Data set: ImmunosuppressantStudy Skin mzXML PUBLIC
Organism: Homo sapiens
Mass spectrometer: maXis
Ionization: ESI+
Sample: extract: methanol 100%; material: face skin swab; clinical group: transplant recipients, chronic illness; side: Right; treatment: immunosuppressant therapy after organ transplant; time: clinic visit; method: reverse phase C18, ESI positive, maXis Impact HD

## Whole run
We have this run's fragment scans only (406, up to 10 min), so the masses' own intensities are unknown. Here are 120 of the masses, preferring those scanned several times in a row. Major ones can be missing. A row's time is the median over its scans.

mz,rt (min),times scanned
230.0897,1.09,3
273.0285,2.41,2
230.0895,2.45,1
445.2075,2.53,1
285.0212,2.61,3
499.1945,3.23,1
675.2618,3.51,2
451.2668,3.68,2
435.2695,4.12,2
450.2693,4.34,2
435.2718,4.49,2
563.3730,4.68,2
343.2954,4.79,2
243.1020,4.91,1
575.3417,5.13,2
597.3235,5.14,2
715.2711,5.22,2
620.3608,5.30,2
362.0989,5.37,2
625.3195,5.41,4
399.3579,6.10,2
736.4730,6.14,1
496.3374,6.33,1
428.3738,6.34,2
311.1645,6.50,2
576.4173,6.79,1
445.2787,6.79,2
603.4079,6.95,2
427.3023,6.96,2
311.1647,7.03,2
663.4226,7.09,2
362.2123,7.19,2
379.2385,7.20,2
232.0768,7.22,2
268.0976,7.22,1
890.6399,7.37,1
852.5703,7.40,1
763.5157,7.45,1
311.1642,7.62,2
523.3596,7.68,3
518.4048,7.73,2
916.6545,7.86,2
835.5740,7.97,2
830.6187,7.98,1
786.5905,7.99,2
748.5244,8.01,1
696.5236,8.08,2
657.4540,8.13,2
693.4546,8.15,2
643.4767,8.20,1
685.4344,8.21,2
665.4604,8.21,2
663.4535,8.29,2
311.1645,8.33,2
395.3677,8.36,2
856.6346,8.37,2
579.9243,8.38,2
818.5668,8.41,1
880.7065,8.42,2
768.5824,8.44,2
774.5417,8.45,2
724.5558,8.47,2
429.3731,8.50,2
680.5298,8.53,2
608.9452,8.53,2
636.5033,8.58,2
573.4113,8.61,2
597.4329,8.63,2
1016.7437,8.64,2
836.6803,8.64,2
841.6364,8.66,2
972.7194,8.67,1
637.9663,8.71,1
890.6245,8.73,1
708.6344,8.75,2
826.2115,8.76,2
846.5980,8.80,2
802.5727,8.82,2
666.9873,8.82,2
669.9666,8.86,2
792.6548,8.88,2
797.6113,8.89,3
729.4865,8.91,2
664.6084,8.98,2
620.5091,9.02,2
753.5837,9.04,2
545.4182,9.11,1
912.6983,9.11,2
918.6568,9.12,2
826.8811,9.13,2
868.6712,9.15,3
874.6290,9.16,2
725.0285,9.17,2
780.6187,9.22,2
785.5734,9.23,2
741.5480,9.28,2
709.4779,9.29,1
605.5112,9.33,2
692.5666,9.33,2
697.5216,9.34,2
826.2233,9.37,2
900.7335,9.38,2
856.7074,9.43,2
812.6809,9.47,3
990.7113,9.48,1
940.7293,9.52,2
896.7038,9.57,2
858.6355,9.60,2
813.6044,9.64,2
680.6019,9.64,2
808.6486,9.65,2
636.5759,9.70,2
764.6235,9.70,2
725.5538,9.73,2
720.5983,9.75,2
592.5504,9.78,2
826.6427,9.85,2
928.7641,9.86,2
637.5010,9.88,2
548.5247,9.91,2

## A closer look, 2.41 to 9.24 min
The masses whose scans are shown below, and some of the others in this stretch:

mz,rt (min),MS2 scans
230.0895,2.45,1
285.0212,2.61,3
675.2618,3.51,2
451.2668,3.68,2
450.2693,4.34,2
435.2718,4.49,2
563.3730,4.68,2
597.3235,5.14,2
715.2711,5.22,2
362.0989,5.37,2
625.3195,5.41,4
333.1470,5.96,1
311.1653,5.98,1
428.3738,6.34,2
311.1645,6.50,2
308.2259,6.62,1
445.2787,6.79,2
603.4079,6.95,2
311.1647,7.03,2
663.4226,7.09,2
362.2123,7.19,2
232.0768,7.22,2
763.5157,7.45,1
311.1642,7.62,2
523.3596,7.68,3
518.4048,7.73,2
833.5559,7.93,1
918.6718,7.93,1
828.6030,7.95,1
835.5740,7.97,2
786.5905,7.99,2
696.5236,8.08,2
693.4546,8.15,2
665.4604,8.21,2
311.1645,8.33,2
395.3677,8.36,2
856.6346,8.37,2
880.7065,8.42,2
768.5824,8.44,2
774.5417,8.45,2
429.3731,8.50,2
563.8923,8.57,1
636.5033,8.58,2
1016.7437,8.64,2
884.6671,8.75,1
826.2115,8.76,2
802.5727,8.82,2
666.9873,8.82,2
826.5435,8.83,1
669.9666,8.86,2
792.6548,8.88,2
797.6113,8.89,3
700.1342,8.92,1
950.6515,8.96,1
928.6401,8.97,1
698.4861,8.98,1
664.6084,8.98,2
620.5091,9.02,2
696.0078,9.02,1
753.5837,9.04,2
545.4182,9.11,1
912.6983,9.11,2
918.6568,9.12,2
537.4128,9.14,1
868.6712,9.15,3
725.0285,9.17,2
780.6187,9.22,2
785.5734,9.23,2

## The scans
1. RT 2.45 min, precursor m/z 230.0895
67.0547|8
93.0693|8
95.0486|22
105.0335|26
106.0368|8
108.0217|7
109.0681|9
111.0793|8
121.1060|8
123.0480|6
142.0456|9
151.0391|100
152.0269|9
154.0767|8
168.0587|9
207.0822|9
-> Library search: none. No confident formula. Fragments with one fitting formula: 93.0693 C7H9+, 67.0547 C5H7+.

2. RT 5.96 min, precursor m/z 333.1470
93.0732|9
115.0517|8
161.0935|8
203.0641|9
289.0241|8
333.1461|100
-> Ion formula C20H22NaO3+; adduct and structure open. This ion alone may not settle the call.

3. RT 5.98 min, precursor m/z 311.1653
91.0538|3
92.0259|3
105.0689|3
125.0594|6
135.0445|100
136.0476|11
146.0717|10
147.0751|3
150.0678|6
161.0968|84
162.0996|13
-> [M+H]+ of Avobenzone (C20H22O3); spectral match. COc1ccc(C(=O)CC(=O)c2ccc(C(C)(C)C)cc2)cc1. Belongs to Phenylpropanoids and polyketides > Linear 1,3-diarylpropanoids.
Peaks:
- 91.0538 = C7H7+
- 105.0689 = C8H9+
- 125.0594 = C7H9O2+
- 135.0445 = C8H7O2+ methylenedioxybenzyl or methoxybenzoyl
- 161.0968 = C11H13O+

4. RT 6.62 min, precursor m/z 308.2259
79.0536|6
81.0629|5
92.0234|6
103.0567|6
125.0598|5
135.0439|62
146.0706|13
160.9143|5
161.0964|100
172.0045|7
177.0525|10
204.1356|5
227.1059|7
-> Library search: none. No confident formula. Fragments with one fitting formula: 79.0536 C6H7+.

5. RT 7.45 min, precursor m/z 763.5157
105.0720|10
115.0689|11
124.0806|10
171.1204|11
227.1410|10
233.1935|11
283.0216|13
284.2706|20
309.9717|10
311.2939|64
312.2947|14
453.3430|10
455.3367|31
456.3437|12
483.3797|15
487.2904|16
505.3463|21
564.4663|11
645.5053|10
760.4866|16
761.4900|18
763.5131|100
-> Ion formula probably C38H76NaO13+. This ion alone may not settle the call.

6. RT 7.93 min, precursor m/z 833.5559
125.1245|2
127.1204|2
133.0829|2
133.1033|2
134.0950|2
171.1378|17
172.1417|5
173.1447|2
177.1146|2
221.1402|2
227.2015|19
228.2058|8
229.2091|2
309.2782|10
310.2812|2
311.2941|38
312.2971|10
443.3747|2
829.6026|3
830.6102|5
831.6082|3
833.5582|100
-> [M+Na]+ of C42H82O14; a weak lead is CCCCCCCCCCCC(=O)OCCOCCOCCOCCOCCOCCOCCOCCOCCOCCOCCOC(=O)CCCCCCC or something close to it. This ion alone may not settle the call.
Peaks:
- 171.1378 = C10H19O2+
- 227.2015 = C14H27O2+
- 311.2941 = C20H39O2+
- 443.3747 = C26H51O5+
- 833.5582 = C42H82NaO14+ (precursor)

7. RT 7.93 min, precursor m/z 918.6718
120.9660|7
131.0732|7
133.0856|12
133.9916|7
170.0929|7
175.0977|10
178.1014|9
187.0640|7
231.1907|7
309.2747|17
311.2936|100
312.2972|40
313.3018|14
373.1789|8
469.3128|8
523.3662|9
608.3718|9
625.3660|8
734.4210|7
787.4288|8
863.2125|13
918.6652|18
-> [M+NH4]+ of C46H92O16; a weak lead is CCCCCCCCCCCCCCCCCC(=O)OCCOCCOCCOCCOCCOCCOCCOCCOCCOCCOCCOCCOCCOCCO or something close to it. This scan alone may not settle the call.
Peaks:
- 133.0856 = C6H13O3+
- 175.0977 = C8H15O4+
- 311.2936 = C20H39O2+
- 373.1789 = C25H25O3+
- 469.3128 = C33H41O2+
- 918.6652 = C46H96NO16+ (precursor)

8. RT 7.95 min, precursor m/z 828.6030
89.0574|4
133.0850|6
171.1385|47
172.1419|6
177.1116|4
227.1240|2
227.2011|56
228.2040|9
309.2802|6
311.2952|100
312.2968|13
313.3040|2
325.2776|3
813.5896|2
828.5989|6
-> Appears at about the same time as scan 6, and together they fit one molecule, C42H82O14, as [M+Na]+ there and [M+NH4]+ here. [M+NH4]+ of C42H82O14; a weak lead is CCCCCCCCCCCC(=O)OCCOCCOCCOCCOCCOCCOCCOCCOCCOCCOCCOC(=O)CCCCCCC or something close to it.
Peaks:
- 133.0850 = C6H13O3+
- 171.1385 = C10H19O2+
- 177.1116 = C8H17O4+
- 227.2011 = C14H27O2+
- 309.2802 = C20H37O2+
- 311.2952 = C20H39O2+
- 828.5989 = C42H86NO14+ (precursor)

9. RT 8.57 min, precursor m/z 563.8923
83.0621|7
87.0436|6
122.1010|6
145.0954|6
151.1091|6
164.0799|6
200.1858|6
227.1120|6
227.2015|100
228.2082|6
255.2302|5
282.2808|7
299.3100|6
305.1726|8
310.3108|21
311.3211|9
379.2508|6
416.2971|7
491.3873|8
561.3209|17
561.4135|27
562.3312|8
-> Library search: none. No confident formula. Fragments with one fitting formula: 87.0436 C4H7O2+.

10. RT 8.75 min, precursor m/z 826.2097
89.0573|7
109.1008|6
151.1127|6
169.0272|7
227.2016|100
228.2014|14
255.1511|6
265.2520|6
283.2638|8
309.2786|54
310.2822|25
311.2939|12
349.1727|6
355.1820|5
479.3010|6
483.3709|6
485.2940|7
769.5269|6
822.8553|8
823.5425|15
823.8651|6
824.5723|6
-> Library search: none. No confident formula. Fragments with one fitting formula: 151.1127 C10H15O+, 109.1008 C8H13+.

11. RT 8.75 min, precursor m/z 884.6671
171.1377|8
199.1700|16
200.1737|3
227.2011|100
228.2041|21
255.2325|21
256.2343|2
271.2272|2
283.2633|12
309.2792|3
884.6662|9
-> Likely formula C46H90O14 ([M+NH4]+, ion C46H94NO14+).
Peaks:
- 171.1377 = C10H19O2+
- 199.1700 = C12H23O2+
- 227.2011 = C14H27O2+
- 255.2325 = C16H31O2+
- 283.2633 = C18H35O2+
- 884.6662 = C46H94NO14+ (precursor)

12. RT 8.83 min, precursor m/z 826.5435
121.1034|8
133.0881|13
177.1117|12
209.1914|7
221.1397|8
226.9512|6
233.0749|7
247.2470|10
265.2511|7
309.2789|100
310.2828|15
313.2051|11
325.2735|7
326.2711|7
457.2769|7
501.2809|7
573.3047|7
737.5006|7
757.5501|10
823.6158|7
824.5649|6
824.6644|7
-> Likely the lipid PI 32:1 (C41H77O13P, [M+NH4]+).
Peaks:
- 177.1117 = C8H17O4+
- 209.1914 = C14H25O+
- 221.1397 = C10H21O5+
- 265.2511 = C18H33O+
- 309.2789 = C20H37O2+
- 313.2051 = C20H27NO2+•
- 325.2735 = C20H37O3+
- 326.2711 = C19H36NO3+
- 457.2769 = C24H41O8+
- 501.2809 = C22H46O10P+
- 573.3047 = C25H50O12P+

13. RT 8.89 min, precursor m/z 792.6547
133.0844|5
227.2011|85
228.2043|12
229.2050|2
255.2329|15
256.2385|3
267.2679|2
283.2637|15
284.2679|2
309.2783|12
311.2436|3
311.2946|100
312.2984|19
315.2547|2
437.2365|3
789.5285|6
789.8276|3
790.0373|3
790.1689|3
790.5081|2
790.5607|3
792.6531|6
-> [M+NH4]+ of C44H86O10; a weak lead is CCCCCCCCCCCCCCCCCC(=O)OCCOCCOCCOCCOCCOCCOCCOC(=O)CCCCCCCCCCC or something close to it. Likely class: Glycerolipids.
Peaks:
- 227.2011 = C14H27O2+
- 255.2329 = C16H31O2+
- 283.2637 = C18H35O2+
- 309.2783 = C20H37O2+
- 311.2946 = C20H39O2+
- 792.6531 = C44H90NO10+ (precursor)

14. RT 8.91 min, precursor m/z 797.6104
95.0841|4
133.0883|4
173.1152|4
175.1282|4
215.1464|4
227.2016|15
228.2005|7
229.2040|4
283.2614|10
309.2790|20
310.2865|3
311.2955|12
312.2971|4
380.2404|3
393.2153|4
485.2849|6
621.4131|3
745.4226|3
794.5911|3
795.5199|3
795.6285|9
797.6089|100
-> Comes out with scan 13, and together they fit one molecule, C44H86O10, as [M+NH4]+ there and [M+Na]+ here. The ion is then C44H86NaO10+.

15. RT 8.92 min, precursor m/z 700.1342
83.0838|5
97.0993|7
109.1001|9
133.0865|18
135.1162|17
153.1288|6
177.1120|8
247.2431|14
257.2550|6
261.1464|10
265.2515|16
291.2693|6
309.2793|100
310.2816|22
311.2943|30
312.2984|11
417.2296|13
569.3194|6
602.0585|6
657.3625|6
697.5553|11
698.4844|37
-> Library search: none. No confident formula. Fragments with one fitting formula: 135.1162 C10H15+, 133.0865 C6H13O3+. Possible markers: 133.0865 (polyethylene glycol unit).

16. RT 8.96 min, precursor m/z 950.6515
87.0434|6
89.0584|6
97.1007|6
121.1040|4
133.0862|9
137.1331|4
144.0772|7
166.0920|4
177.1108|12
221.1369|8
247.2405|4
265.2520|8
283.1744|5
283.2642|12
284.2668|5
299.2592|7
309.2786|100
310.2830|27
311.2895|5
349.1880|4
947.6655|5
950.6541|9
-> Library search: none. No confident formula. Fragments with one fitting formula: 133.0862 C6H13O3+, 97.1007 C7H13+, 87.0434 C4H7O2+.

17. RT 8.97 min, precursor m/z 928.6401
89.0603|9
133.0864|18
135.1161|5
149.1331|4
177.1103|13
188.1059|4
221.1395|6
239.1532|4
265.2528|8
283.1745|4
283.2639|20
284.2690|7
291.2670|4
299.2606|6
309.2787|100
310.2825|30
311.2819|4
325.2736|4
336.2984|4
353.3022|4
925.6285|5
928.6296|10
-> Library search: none. No confident formula. Fragments with one fitting formula: 135.1161 C10H15+, 133.0864 C6H13O3+, 89.0603 C4H9O2+. Possible markers: 133.0864 (polyethylene glycol unit).

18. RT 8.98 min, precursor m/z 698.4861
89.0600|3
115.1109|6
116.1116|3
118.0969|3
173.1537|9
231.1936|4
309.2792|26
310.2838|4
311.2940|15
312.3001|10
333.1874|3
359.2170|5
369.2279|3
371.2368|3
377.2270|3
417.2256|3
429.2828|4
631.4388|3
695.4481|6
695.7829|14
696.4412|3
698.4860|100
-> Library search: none. No confident formula. Fragments with one fitting formula: 118.0969 C4H12N3O+, 89.0600 C4H9O2+.

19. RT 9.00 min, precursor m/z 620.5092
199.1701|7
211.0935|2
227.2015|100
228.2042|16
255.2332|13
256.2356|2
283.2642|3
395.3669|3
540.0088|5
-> [M+NH4]+ of C34H66O8; a weak lead is CCCCCCCCCCCC(=O)OCCOCCOCCOCCOCCOC(=O)CCCCCCCCCCC or something close to it. Likely class: Fatty Acyls.
Peaks:
- 199.1701 = C12H23O2+
- 227.2015 = C14H27O2+
- 255.2332 = C16H31O2+

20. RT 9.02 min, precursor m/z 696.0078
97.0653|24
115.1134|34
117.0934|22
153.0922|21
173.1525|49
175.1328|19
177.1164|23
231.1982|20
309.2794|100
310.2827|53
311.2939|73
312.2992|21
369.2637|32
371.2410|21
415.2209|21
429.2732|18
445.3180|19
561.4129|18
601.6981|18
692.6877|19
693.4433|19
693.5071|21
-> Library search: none. No confident formula. Fragments with one fitting formula: 97.0653 C6H9O+.

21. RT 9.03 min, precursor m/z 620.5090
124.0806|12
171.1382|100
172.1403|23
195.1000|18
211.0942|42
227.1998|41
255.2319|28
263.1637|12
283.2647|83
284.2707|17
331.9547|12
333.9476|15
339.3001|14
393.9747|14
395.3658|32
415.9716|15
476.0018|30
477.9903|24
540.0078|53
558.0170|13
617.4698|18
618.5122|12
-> Ion formula probably C34H70NO8+.

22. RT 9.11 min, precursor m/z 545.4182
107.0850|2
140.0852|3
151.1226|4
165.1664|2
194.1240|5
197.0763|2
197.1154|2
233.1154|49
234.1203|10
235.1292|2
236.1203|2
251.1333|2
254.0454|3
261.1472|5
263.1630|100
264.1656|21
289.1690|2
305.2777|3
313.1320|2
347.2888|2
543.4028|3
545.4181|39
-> Ion formula probably C34H57O5+. This scan alone may not settle the call.
Peaks:
- 261.1472 = C16H21O3+
- 263.1630 = C16H23O3+
- 545.4181 = C34H57O5+ (precursor)

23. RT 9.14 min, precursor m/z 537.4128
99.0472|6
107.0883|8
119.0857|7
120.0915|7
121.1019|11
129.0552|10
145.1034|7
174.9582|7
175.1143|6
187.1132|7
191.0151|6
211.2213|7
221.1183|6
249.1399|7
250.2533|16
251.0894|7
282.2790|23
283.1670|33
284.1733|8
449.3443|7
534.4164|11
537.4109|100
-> Ion formula probably C30H58NaO6+. This ion alone may not settle the call.

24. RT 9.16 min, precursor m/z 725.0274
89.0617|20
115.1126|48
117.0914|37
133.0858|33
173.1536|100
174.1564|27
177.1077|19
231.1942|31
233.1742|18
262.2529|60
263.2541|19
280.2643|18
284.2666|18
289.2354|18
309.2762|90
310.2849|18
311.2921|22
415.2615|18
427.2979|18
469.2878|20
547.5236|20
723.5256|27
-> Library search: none. No confident formula. Fragments with one fitting formula: 117.0914 C6H13O2+, 115.1126 C7H15O+.

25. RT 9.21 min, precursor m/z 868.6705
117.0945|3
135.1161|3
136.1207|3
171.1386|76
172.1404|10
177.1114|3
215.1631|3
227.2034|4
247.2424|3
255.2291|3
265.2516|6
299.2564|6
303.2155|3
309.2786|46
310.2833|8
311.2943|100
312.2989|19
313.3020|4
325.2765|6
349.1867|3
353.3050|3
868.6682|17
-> Likely formula C46H90O13 ([M+NH4]+, ion C46H94NO13+). Likely class: Glycerolipids. This scan alone may not settle the call.
Chance of each structure for C46H90O13 [M+NH4]+:
- CCCCCCCCCCCCCC(=O)OCCOCCOCCOCCOCCOCCOCCOCCOCCOCCOC(=O)CCCCCCCCCCC (in silico) (18%)
- not listed (82%)
Peaks:
- 171.1386 = C10H19O2+
- 265.2516 = C18H33O+
- 299.2564 = C18H35O3+
- 309.2786 = C20H37O2+
- 311.2943 = C20H39O2+
- 868.6682 = C46H94NO13+ (precursor)

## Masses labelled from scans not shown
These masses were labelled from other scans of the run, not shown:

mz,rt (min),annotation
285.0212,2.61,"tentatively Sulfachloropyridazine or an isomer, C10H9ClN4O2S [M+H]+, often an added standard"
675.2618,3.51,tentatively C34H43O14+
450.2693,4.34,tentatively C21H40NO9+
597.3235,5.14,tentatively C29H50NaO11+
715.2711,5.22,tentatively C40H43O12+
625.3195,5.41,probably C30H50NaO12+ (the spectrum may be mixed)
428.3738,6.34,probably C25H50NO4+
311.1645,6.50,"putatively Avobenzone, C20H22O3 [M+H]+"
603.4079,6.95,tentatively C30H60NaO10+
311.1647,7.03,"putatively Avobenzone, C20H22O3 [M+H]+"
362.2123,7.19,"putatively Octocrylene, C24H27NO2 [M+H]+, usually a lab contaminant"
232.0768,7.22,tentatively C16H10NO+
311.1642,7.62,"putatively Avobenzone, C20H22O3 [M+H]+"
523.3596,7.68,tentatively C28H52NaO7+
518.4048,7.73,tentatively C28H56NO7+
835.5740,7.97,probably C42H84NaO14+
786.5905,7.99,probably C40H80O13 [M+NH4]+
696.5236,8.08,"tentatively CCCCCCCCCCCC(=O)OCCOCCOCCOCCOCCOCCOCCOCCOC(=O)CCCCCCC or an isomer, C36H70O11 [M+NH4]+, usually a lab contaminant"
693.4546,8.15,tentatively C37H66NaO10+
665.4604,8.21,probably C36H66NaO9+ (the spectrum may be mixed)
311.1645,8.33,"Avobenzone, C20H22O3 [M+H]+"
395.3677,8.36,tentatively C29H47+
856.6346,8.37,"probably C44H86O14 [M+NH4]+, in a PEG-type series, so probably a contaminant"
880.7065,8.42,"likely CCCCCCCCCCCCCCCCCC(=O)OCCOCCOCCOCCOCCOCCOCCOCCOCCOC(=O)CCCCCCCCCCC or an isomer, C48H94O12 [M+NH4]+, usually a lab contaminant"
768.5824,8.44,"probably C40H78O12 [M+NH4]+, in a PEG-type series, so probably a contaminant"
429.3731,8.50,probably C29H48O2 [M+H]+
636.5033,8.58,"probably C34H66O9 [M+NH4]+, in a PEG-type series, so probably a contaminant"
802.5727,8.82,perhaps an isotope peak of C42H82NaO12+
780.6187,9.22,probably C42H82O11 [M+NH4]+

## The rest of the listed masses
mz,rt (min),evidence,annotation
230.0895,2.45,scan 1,unknown
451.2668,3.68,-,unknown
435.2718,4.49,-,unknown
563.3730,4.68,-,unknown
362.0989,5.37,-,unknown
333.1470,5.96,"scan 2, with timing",probably [M+Na]+ of the molecule that gives 311.1653 (putatively Avobenzone)
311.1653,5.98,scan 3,"putatively Avobenzone, C20H22O3 [M+H]+"
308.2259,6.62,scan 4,unknown
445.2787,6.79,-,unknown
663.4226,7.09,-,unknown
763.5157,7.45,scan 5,tentatively C38H76NaO13+
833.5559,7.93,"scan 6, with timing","probably [M+Na]+ of the molecule that gives 828.6030 (C42H82O14), usually a lab contaminant"
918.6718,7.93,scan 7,"tentatively CCCCCCCCCCCCCCCCCC(=O)OCCOCCOCCOCCOCCOCCOCCOCCOCCOCCOCCOCCOCCOCCO or an isomer, C46H92O16 [M+NH4]+, usually a lab contaminant"
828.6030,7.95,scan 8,"tentatively CCCCCCCCCCCC(=O)OCCOCCOCCOCCOCCOCCOCCOCCOCCOCCOCCOC(=O)CCCCCCC or an isomer, C42H82O14 [M+NH4]+, usually a lab contaminant"
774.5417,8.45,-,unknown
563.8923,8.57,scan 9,unknown
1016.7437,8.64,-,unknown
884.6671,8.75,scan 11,probably C46H90O14 [M+NH4]+
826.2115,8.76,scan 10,unknown
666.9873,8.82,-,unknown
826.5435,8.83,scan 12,"likely PI 32:1, C41H77O13P [M+NH4]+"
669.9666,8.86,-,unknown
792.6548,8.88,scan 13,"tentatively CCCCCCCCCCCCCCCCCC(=O)OCCOCCOCCOCCOCCOCCOCCOC(=O)CCCCCCCCCCC or an isomer, C44H86O10 [M+NH4]+, usually a lab contaminant"
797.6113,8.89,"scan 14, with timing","probably [M+Na]+ of the molecule that gives 792.6548 (C44H86O10), usually a lab contaminant"
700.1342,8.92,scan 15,unknown
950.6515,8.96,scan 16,unknown
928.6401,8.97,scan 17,unknown
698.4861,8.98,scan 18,unknown
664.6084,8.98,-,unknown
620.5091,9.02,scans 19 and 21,"tentatively CCCCCCCCCCCC(=O)OCCOCCOCCOCCOCCOC(=O)CCCCCCCCCCC or an isomer, C34H66O8 [M+NH4]+, usually a lab contaminant"
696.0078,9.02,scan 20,unknown
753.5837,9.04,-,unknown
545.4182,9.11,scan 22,tentatively C34H57O5+
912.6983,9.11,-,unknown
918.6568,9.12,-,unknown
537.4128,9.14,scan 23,tentatively C30H58NaO6+
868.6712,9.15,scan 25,probably C46H90O13 [M+NH4]+
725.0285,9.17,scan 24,unknown
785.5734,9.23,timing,probably [M+Na]+ of the molecule that gives 780.6187 (C42H82O11)

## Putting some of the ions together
- At 5.98 min, 2 masses probably come from one molecule, putatively Avobenzone (C20H22O3): 311.1653 [M+H]+ and 333.1470 [M+Na]+.
- At 7.95 min, 2 masses probably come from one molecule, tentatively CCCCCCCCCCCC(=O)OCCOCCOCCOCCOCCOCCOCCOCCOCCOCCOCCOC(=O)CCCCCCC or an isomer (C42H82O14), usually a lab contaminant: 828.6030 [M+NH4]+ and 833.5559 [M+Na]+.
- At 8.88 min, 2 masses probably come from one molecule, tentatively CCCCCCCCCCCCCCCCCC(=O)OCCOCCOCCOCCOCCOCCOCCOC(=O)CCCCCCCCCCC or an isomer (C44H86O10), usually a lab contaminant: 792.6548 [M+NH4]+ and 797.6113 [M+Na]+.
- At 9.22 min, 2 masses probably come from one molecule, C42H82O11: 780.6187 [M+NH4]+ and 785.5734 [M+Na]+.